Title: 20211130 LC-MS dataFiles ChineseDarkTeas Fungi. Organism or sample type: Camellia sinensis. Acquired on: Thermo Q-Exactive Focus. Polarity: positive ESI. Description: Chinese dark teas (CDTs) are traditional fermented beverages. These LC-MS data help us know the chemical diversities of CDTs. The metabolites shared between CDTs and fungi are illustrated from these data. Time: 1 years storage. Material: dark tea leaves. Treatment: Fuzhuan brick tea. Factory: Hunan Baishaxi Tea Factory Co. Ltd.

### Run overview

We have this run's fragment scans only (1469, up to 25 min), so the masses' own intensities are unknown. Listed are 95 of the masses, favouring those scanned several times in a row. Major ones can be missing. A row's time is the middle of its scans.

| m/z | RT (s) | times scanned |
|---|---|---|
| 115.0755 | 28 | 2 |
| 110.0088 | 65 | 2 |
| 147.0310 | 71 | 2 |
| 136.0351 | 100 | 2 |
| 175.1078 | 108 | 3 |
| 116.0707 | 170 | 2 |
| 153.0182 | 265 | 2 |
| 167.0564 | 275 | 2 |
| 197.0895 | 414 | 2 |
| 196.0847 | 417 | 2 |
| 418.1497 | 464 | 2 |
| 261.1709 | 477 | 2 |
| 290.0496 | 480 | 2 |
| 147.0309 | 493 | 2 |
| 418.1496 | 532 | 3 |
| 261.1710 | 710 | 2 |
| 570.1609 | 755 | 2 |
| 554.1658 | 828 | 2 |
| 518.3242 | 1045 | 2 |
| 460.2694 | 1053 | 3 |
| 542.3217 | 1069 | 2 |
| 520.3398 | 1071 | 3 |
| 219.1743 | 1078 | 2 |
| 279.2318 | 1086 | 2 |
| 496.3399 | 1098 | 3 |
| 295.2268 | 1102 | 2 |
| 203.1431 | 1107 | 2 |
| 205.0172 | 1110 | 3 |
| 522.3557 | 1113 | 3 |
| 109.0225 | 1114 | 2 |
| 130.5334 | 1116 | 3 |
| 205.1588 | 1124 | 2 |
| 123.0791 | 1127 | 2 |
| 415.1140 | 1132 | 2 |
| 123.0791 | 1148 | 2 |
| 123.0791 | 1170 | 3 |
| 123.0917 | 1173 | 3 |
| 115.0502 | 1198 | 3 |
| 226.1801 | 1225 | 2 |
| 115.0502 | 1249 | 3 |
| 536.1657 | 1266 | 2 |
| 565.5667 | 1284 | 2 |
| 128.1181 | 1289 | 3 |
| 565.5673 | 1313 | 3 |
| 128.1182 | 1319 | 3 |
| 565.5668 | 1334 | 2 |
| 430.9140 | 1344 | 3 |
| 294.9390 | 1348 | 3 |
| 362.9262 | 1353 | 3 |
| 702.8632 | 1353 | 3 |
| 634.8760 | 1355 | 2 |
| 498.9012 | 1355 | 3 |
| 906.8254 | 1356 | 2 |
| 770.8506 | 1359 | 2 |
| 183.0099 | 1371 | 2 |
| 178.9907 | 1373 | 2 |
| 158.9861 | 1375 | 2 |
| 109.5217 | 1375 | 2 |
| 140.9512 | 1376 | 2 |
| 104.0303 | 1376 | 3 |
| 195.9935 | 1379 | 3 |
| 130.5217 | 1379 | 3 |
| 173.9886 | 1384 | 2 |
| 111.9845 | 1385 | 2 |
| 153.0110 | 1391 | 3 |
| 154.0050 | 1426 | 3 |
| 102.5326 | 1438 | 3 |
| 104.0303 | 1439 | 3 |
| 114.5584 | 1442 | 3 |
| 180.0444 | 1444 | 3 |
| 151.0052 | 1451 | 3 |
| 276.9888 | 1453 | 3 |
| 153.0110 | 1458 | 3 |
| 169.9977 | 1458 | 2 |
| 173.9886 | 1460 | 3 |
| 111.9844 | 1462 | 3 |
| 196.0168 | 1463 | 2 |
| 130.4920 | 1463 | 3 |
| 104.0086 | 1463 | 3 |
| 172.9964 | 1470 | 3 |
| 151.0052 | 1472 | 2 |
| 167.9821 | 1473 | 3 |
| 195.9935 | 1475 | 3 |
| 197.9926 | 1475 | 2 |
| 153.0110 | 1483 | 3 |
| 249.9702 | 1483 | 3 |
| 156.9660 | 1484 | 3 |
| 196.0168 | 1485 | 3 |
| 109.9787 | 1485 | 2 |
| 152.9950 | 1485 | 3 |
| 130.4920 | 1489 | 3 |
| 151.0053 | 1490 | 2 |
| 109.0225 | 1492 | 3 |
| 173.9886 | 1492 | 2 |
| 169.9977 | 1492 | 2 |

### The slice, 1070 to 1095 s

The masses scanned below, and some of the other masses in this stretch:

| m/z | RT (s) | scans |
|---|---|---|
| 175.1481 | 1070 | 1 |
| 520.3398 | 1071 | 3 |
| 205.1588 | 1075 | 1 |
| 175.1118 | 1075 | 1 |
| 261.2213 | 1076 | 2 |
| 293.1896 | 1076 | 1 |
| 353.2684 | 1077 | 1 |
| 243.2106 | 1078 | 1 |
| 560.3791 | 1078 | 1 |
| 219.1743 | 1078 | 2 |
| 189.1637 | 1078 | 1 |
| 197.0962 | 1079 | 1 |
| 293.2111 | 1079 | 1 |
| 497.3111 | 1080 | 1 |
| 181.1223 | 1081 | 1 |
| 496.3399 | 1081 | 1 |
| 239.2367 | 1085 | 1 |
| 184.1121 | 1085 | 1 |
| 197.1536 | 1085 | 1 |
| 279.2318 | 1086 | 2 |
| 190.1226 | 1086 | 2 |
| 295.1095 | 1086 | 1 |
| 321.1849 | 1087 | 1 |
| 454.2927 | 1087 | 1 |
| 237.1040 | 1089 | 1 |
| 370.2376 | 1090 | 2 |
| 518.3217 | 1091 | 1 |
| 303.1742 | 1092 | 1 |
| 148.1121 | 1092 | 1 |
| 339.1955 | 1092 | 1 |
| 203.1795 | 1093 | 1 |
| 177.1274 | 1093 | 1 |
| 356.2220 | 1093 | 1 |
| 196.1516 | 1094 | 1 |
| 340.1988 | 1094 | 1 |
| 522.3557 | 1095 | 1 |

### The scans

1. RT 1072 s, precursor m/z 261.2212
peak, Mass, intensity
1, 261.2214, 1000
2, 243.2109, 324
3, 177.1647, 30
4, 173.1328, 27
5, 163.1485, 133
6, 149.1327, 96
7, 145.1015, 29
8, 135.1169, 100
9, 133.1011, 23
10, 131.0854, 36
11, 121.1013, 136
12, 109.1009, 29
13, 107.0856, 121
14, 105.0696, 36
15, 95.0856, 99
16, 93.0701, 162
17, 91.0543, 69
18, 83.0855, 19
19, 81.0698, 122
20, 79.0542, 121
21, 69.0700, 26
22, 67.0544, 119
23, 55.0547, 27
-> Ion formula C18H29O+; adduct and structure open. (p = 1.00).
Peaks: 261.2214: C18H29O+ precursor; 243.2109: C18H27+ loss of H2O; 177.1647: C13H21+ loss of C5H8O; 173.1328: C13H17+ loss of C5H12O; 163.1485: C12H19+ loss of C6H10O; 149.1327: C11H17+ loss of C7H12O; 145.1015: C11H13+ loss of C7H16O; 135.1169: C10H15+ loss of C8H14O; 133.1011: C10H13+ loss of C8H16O; 131.0854: C10H11+ loss of C8H18O; 121.1013: C9H13+ loss of C9H16O; 109.1009: C8H13+ loss of C10H16O; 107.0856: C8H11+ loss of C10H18O; 105.0696: C8H9+ loss of C10H20O; 95.0856: C7H11+ loss of C11H18O; 93.0701: C7H9+ loss of C11H20O; 91.0543: C7H7+ loss of C11H22O; 83.0855: C6H11+ loss of C12H18O; 81.0698: C6H9+ loss of C12H20O; 79.0542: C6H7+ loss of C12H22O; 69.0700: C5H9+ loss of C13H20O; 67.0544: C5H7+ loss of C13H22O; 55.0547: C4H7+

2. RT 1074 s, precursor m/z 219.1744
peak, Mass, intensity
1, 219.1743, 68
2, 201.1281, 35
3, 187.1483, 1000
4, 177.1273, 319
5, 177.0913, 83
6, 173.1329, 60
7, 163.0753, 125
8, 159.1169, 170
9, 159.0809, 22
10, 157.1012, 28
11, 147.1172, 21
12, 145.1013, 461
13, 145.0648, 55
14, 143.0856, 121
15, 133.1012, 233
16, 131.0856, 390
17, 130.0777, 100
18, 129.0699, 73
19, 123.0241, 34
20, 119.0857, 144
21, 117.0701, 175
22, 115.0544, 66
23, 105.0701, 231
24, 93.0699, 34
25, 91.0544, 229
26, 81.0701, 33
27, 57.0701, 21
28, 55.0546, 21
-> Ion formula C15H23O+; adduct and structure open. (p = 1.00).
Peaks: 219.1743: C15H23O+ precursor; 187.1483: C14H19+ loss of CH4O; 177.1273: C12H17O+ loss of C3H6; 173.1329: C13H17+ loss of C2H6O; 159.1169: C12H15+ loss of C3H8O; 145.1013: C11H13+ loss of C4H10O; 133.1012: C10H13+ loss of C5H10O; 131.0856: C10H11+ loss of C5H12O; 119.0857: C9H11+ loss of C6H12O; 117.0701: C9H9+ loss of C6H14O; 115.0544: C9H7+; 105.0701: C8H9+ loss of C7H14O; 91.0544: C7H7+ loss of C8H16O

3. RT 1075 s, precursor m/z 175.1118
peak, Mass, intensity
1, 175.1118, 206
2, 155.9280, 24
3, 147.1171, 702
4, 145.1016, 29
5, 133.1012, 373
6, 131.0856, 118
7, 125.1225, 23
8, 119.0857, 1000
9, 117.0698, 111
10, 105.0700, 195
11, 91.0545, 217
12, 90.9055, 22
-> Ion formula C12H15O+; adduct and structure open. (p = 1.00).
Peaks: 175.1118: C12H15O+ precursor; 147.1171: C11H15+ loss of CO; 133.1012: C10H13+ loss of C2H2O; 131.0856: C10H11+ loss of C2H4O; 119.0857: C9H11+ loss of C3H4O; 117.0698: C9H9+ loss of C3H6O; 105.0700: C8H9+ loss of C4H6O; 91.0545: C7H7+ loss of C5H8O

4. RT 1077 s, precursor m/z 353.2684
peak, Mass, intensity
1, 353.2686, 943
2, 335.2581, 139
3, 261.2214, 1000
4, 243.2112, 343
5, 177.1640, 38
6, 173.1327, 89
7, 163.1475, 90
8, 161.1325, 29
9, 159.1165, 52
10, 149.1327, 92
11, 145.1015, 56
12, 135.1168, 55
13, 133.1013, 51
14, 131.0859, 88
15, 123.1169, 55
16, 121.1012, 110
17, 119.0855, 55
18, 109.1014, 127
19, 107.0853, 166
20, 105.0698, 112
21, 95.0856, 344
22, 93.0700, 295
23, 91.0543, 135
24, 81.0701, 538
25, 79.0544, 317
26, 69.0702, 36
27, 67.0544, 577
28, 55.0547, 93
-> Ion formula C21H37O4+; adduct and structure open. (p = 1.00). Likely class: Fatty Acyls.
Peaks: 353.2686: C21H37O4+ precursor; 335.2581: C21H35O3+ loss of H2O; 261.2214: C18H29O+ loss of C3H8O3; 243.2112: C18H27+; 173.1327: C13H17+; 163.1475: C12H19+ loss of C9H18O4; 159.1165: C12H15+; 149.1327: C11H17+; 145.1015: C11H13+; 135.1168: C10H15+; 133.1013: C10H13+; 131.0859: C10H11+; 123.1169: C9H15+; 121.1012: C9H13+; 119.0855: C9H11+; 109.1014: C8H13+; 107.0853: C8H11+; 105.0698: C8H9+; 95.0856: C7H11+; 93.0700: C7H9+; 91.0543: C7H7+; 81.0701: C6H9+; 79.0544: C6H7+; 67.0544: C5H7+; 55.0547: C4H7+

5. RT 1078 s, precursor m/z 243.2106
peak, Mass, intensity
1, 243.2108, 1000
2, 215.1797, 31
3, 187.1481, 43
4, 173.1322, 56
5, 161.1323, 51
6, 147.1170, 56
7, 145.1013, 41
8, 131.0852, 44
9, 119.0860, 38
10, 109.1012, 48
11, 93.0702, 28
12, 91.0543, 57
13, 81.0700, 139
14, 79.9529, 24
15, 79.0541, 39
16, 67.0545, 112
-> Ion formula C18H27+; adduct and structure open. (p = 1.00).
Peaks: 243.2108: C18H27+ precursor; 215.1797: C16H23+ loss of C2H4; 187.1481: C14H19+ loss of C4H8; 173.1322: C13H17+ loss of C5H10; 161.1323: C12H17+ loss of C6H10; 147.1170: C11H15+ loss of C7H12; 145.1013: C11H13+ loss of C7H14; 131.0852: C10H11+ loss of C8H16; 119.0860: C9H11+ loss of C9H16; 109.1012: C8H13+ loss of C10H14; 93.0702: C7H9+ loss of C11H18; 91.0543: C7H7+ loss of C11H20; 81.0700: C6H9+ loss of C12H18; 79.0541: C6H7+ loss of C12H20; 67.0545: C5H7+ loss of C13H20

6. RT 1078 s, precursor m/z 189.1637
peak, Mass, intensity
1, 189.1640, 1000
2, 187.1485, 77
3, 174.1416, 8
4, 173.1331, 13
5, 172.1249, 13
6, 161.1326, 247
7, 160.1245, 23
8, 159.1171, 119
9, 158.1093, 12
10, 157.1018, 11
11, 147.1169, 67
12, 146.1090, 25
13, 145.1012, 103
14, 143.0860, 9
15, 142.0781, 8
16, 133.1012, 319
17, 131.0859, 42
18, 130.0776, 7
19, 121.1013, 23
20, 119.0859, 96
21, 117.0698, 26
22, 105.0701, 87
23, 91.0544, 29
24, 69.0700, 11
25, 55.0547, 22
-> Ion formula C14H21+; adduct and structure open. (p = 1.00).
Peaks: 189.1640: C14H21+ precursor; 161.1326: C12H17+ loss of C2H4; 159.1171: C12H15+ loss of C2H6; 147.1169: C11H15+ loss of C3H6; 145.1012: C11H13+ loss of C3H8; 133.1012: C10H13+ loss of C4H8; 131.0859: C10H11+ loss of C4H10; 121.1013: C9H13+ loss of C5H8; 119.0859: C9H11+ loss of C5H10; 117.0698: C9H9+ loss of C5H12; 105.0701: C8H9+ loss of C6H12; 91.0544: C7H7+ loss of C7H14; 55.0547: C4H7+ loss of C10H14

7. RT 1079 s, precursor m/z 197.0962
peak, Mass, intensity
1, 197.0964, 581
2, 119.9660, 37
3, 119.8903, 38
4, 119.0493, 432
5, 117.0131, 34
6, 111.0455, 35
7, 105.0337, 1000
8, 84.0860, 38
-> C14H13O+; most likely C14H12O as [M+H]+. No structure assigned. (p = 0.98). Likely class: Benzene and substituted derivatives.
Peaks: 197.0964: C14H13O+ precursor; 119.0493: C8H7O+ loss of C6H6; 105.0337: C7H5O+ loss of C7H8
Candidates for C14H12O [M+H]+, with the chance of each: 1,2-Diphenylethanone, O=C(Cc1ccccc1)c1ccccc1, p=0.46; (2-methylphenyl)-phenylmethanone, Cc1ccccc1C(=O)c1ccccc1, p=0.05; (3-methylphenyl)-phenylmethanone, Cc1cccc(C(=O)c2ccccc2)c1, p=0.05; 4-Methylbenzophenone, Cc1ccc(C(=O)c2ccccc2)cc1, p=0.05; none of these, p=0.39

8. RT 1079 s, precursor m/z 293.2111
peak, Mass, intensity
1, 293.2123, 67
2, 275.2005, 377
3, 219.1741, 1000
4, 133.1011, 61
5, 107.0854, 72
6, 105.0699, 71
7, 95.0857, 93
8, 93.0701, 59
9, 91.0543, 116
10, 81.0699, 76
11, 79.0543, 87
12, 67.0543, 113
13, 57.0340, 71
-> Ion formula C18H29O3+; adduct and structure open. (p = 1.00).
Peaks: 293.2123: C18H29O3+ precursor; 275.2005: C18H27O2+ loss of H2O; 219.1741: C15H23O+ loss of C3H6O2; 133.1011: C10H13+ loss of C8H16O3; 107.0854: C8H11+ loss of C10H18O3; 105.0699: C8H9+ loss of C10H20O3; 95.0857: C7H11+ loss of C11H18O3; 93.0701: C7H9+; 91.0543: C7H7+; 81.0699: C6H9+; 79.0543: C6H7+; 67.0543: C5H7+; 57.0340: C3H5O+

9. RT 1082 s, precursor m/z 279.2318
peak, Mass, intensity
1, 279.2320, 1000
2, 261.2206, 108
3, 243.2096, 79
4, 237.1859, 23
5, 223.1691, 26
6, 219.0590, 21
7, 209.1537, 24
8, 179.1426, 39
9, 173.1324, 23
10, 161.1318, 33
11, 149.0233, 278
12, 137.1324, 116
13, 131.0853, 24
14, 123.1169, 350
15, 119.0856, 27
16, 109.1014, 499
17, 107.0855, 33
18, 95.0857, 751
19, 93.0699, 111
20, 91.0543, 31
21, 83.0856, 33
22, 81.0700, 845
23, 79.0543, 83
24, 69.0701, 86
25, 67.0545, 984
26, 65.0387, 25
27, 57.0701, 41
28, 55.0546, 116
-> Ion formula C18H31O2+; adduct and structure open. (p = 1.00). Likely class: Fatty Acyls.
Peaks: 279.2320: C18H31O2+ precursor; 137.1324: C10H17+ loss of C8H14O2; 123.1169: C9H15+ loss of C9H16O2; 109.1014: C8H13+ loss of C10H18O2; 95.0857: C7H11+ loss of C11H20O2; 93.0699: C7H9+ loss of C11H22O2; 81.0700: C6H9+ loss of C12H22O2; 79.0543: C6H7+; 69.0701: C5H9+; 67.0545: C5H7+; 57.0701: C4H9+; 55.0546: C4H7+

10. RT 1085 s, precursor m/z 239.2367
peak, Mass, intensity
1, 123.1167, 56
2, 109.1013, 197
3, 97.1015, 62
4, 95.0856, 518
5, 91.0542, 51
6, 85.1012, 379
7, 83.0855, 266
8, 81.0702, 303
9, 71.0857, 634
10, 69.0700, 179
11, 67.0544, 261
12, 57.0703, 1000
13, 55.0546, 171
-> Ion formula C16H31O+; adduct and structure open. (p = 1.00). Likely class: Fatty Acyls.
Peaks: 123.1167: C9H15+ loss of C7H16O; 109.1013: C8H13+ loss of C8H18O; 97.1015: C7H13+ loss of C9H18O; 95.0856: C7H11+ loss of C9H20O; 85.1012: C6H13+ loss of C10H18O; 83.0855: C6H11+ loss of C10H20O; 81.0702: C6H9+ loss of C10H22O; 71.0857: C5H11+ loss of C11H20O; 69.0700: C5H9+ loss of C11H22O; 67.0544: C5H7+ loss of C11H24O; 57.0703: C4H9+ loss of C12H22O; 55.0546: C4H7+ loss of C12H24O

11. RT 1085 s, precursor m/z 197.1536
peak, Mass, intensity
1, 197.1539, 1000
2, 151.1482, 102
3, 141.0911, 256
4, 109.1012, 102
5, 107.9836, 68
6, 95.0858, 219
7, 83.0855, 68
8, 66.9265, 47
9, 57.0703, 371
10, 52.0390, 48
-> Ion formula C12H21O2+; adduct and structure open. (p = 1.00).
Peaks: 197.1539: C12H21O2+ precursor; 151.1482: C11H19+ loss of CH2O2; 141.0911: C8H13O2+ loss of C4H8; 109.1012: C8H13+ loss of C4H8O2; 95.0858: C7H11+ loss of C5H10O2; 83.0855: C6H11+ loss of C6H10O2; 57.0703: C4H9+ loss of C8H12O2

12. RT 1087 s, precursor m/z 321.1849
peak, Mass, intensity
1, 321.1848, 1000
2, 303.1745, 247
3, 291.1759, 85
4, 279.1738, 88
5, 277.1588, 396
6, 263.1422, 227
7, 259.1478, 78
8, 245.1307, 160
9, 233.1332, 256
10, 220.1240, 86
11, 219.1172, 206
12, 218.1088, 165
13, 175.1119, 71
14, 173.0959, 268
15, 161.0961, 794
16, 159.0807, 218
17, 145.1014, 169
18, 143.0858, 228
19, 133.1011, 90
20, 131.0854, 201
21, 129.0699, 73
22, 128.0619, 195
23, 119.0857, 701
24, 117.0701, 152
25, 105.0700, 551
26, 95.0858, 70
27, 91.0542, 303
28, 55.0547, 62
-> Ion formula C22H25O2+; adduct and structure open. (p = 0.98).
Peaks: 321.1848: C22H25O2+ precursor; 303.1745: C22H23O+ loss of H2O; 279.1738: C20H23O+ loss of C2H2O; 277.1588: C20H21O+ loss of C2H4O; 259.1478: C20H19+ loss of C2H6O2; 233.1332: C18H17+ loss of C4H8O2; 219.1172: C17H15+ loss of C5H10O2; 218.1088: C17H14+•; 175.1119: C12H15O+ loss of C10H10O; 173.0959: C12H13O+ loss of C10H12O; 161.0961: C11H13O+ loss of C11H12O; 159.0807: C11H11O+ loss of C11H14O; 145.1014: C11H13+ loss of C11H12O2; 143.0858: C11H11+ loss of C11H14O2; 133.1011: C10H13+ loss of C12H12O2; 131.0854: C10H11+ loss of C12H14O2; 129.0699: C10H9+ loss of C12H16O2; 128.0619: C10H8+•; 119.0857: C9H11+; 117.0701: C9H9+; 105.0700: C8H9+; 95.0858: C7H11+; 91.0542: C7H7+; 55.0547: C4H7+

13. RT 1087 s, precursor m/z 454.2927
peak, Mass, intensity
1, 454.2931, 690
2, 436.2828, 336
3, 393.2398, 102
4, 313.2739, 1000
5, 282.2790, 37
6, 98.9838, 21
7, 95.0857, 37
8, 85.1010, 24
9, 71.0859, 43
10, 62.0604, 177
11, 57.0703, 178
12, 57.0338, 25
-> LPE 16:0, C21H44NO7P, [M+H]+; lysophosphatidylethanolamine by its class-specific fragments.
Peaks: 454.2931: C21H45NO7P+ precursor; 436.2828: C21H43NO6P+ loss of H2O; 393.2398: C19H38O6P+ loss of C2H7NO; 313.2739: C19H37O3+ loss of C2H8NO4P; 71.0859: C5H11+; 62.0604: C2H8NO+; 57.0703: C4H9+

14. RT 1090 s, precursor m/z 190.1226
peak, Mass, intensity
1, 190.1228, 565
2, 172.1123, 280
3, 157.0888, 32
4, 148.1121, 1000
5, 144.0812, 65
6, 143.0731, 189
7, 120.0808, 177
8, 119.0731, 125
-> C12H16NO+; most likely C12H15NO as [M+H]+. No structure assigned. (p = 0.91).
Peaks: 190.1228: C12H16NO+ precursor; 172.1123: C12H14N+ loss of H2O; 148.1121: C10H14N+ loss of C2H2O; 144.0812: C10H10N+ loss of C2H6O; 143.0731: C10H9N+•; 120.0808: C8H10N+ loss of C4H6O; 119.0731: C8H9N+•

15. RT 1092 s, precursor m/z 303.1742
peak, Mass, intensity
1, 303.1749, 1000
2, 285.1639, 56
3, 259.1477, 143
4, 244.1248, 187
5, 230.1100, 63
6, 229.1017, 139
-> Ion formula C22H23O+; adduct and structure open. (p = 0.99).
Peaks: 303.1749: C22H23O+ precursor; 285.1639: C22H21+ loss of H2O; 259.1477: C20H19+ loss of C2H4O; 244.1248: C19H16+•; 230.1100: C18H14+•; 229.1017: C18H13+ loss of C4H10O

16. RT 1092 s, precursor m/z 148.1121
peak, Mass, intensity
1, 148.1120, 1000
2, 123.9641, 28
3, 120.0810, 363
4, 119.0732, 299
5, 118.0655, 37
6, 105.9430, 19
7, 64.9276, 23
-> Ion formula C10H14N+; adduct and structure open. (p = 1.00).
Peaks: 148.1120: C10H14N+ precursor; 120.0810: C8H10N+ loss of C2H4; 119.0732: C8H9N+•; 118.0655: C8H8N+ loss of C2H6

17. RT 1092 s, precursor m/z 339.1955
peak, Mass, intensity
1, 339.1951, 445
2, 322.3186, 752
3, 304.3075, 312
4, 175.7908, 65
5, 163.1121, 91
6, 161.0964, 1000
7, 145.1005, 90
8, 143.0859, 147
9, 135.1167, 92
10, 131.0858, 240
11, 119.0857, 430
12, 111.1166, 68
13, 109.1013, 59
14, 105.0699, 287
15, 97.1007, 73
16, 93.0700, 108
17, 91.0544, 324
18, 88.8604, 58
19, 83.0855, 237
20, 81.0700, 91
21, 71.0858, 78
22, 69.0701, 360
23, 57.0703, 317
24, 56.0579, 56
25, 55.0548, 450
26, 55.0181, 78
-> Ion formula C22H27O3+; adduct and structure open. This ion alone may not settle the call. (p = 0.93).
Peaks: 339.1951: C22H27O3+ precursor; 163.1121: C11H15O+ loss of C11H12O2; 161.0964: C11H13O+ loss of C11H14O2; 145.1005: C11H13+ loss of C11H14O3; 143.0859: C11H11+ loss of C11H16O3; 135.1167: C10H15+; 131.0858: C10H11+; 119.0857: C9H11+; 111.1166: C8H15+; 109.1013: C8H13+; 105.0699: C8H9+; 97.1007: C7H13+; 93.0700: C7H9+; 91.0544: C7H7+; 83.0855: C6H11+; 81.0700: C6H9+; 71.0858: C5H11+; 69.0701: C5H9+; 57.0703: C4H9+; 55.0548: C4H7+; 55.0181: C3H3O+

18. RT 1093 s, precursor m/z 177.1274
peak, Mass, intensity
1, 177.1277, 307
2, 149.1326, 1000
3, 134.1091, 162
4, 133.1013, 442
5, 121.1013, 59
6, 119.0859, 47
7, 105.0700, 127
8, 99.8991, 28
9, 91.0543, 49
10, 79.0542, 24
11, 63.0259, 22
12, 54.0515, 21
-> Ion formula C12H17O+; adduct and structure open. (p = 1.00). Likely class: Benzene and substituted derivatives.
Peaks: 177.1277: C12H17O+ precursor; 149.1326: C11H17+ loss of CO; 134.1091: C10H14+•; 133.1013: C10H13+ loss of C2H4O; 121.1013: C9H13+ loss of C3H4O; 119.0859: C9H11+ loss of C3H6O; 105.0700: C8H9+ loss of C4H8O; 91.0543: C7H7+ loss of C5H10O

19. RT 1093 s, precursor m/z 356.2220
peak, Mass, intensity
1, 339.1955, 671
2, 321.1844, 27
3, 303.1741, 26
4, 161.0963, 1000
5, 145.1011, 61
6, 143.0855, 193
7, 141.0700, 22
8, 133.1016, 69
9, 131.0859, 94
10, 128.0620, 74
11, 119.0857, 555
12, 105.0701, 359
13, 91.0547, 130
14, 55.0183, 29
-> Ion formula C22H30NO3+; adduct and structure open. (p = 1.00).
Peaks: 339.1955: C22H27O3+ loss of NH3; 161.0963: C11H13O+ loss of C11H17NO2; 145.1011: C11H13+; 143.0855: C11H11+; 133.1016: C10H13+; 131.0859: C10H11+; 119.0857: C9H11+; 105.0701: C8H9+; 91.0547: C7H7+

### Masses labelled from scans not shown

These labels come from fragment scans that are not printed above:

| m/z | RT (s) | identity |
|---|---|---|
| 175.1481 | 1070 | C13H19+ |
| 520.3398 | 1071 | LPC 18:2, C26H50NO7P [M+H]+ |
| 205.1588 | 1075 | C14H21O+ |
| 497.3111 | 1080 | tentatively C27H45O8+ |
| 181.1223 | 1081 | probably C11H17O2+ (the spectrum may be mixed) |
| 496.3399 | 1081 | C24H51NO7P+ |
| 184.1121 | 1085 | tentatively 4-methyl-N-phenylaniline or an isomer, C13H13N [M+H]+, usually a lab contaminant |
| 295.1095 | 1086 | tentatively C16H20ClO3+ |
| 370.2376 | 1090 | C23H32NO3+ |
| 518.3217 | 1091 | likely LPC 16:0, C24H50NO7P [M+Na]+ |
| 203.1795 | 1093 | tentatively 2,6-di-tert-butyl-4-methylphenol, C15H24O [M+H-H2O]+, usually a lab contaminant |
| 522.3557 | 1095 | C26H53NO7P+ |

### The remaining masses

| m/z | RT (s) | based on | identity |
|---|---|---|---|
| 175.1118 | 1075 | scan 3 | C12H15O+ |
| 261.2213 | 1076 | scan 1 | C18H29O+ |
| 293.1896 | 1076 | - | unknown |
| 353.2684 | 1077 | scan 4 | C21H37O4+ |
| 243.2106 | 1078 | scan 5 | C18H27+ |
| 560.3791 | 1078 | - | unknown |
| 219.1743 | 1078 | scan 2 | C15H23O+ |
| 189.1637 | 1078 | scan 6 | C14H21+ |
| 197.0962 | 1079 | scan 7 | probably C14H12O [M+H]+ |
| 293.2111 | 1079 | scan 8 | C18H29O3+ |
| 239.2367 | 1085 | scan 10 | C16H31O+ |
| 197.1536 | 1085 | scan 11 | C12H21O2+ |
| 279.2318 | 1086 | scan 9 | C18H31O2+ |
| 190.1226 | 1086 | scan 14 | probably C12H15NO [M+H]+ |
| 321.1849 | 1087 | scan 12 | C22H25O2+ |
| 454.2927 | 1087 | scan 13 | LPE 16:0, C21H44NO7P [M+H]+ |
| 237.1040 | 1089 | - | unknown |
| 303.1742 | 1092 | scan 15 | C22H23O+ |
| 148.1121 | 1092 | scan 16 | C10H14N+ |
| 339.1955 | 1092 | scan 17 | probably C22H27O3+ |
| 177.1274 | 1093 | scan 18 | C12H17O+ |
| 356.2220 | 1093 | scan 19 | C22H30NO3+ |
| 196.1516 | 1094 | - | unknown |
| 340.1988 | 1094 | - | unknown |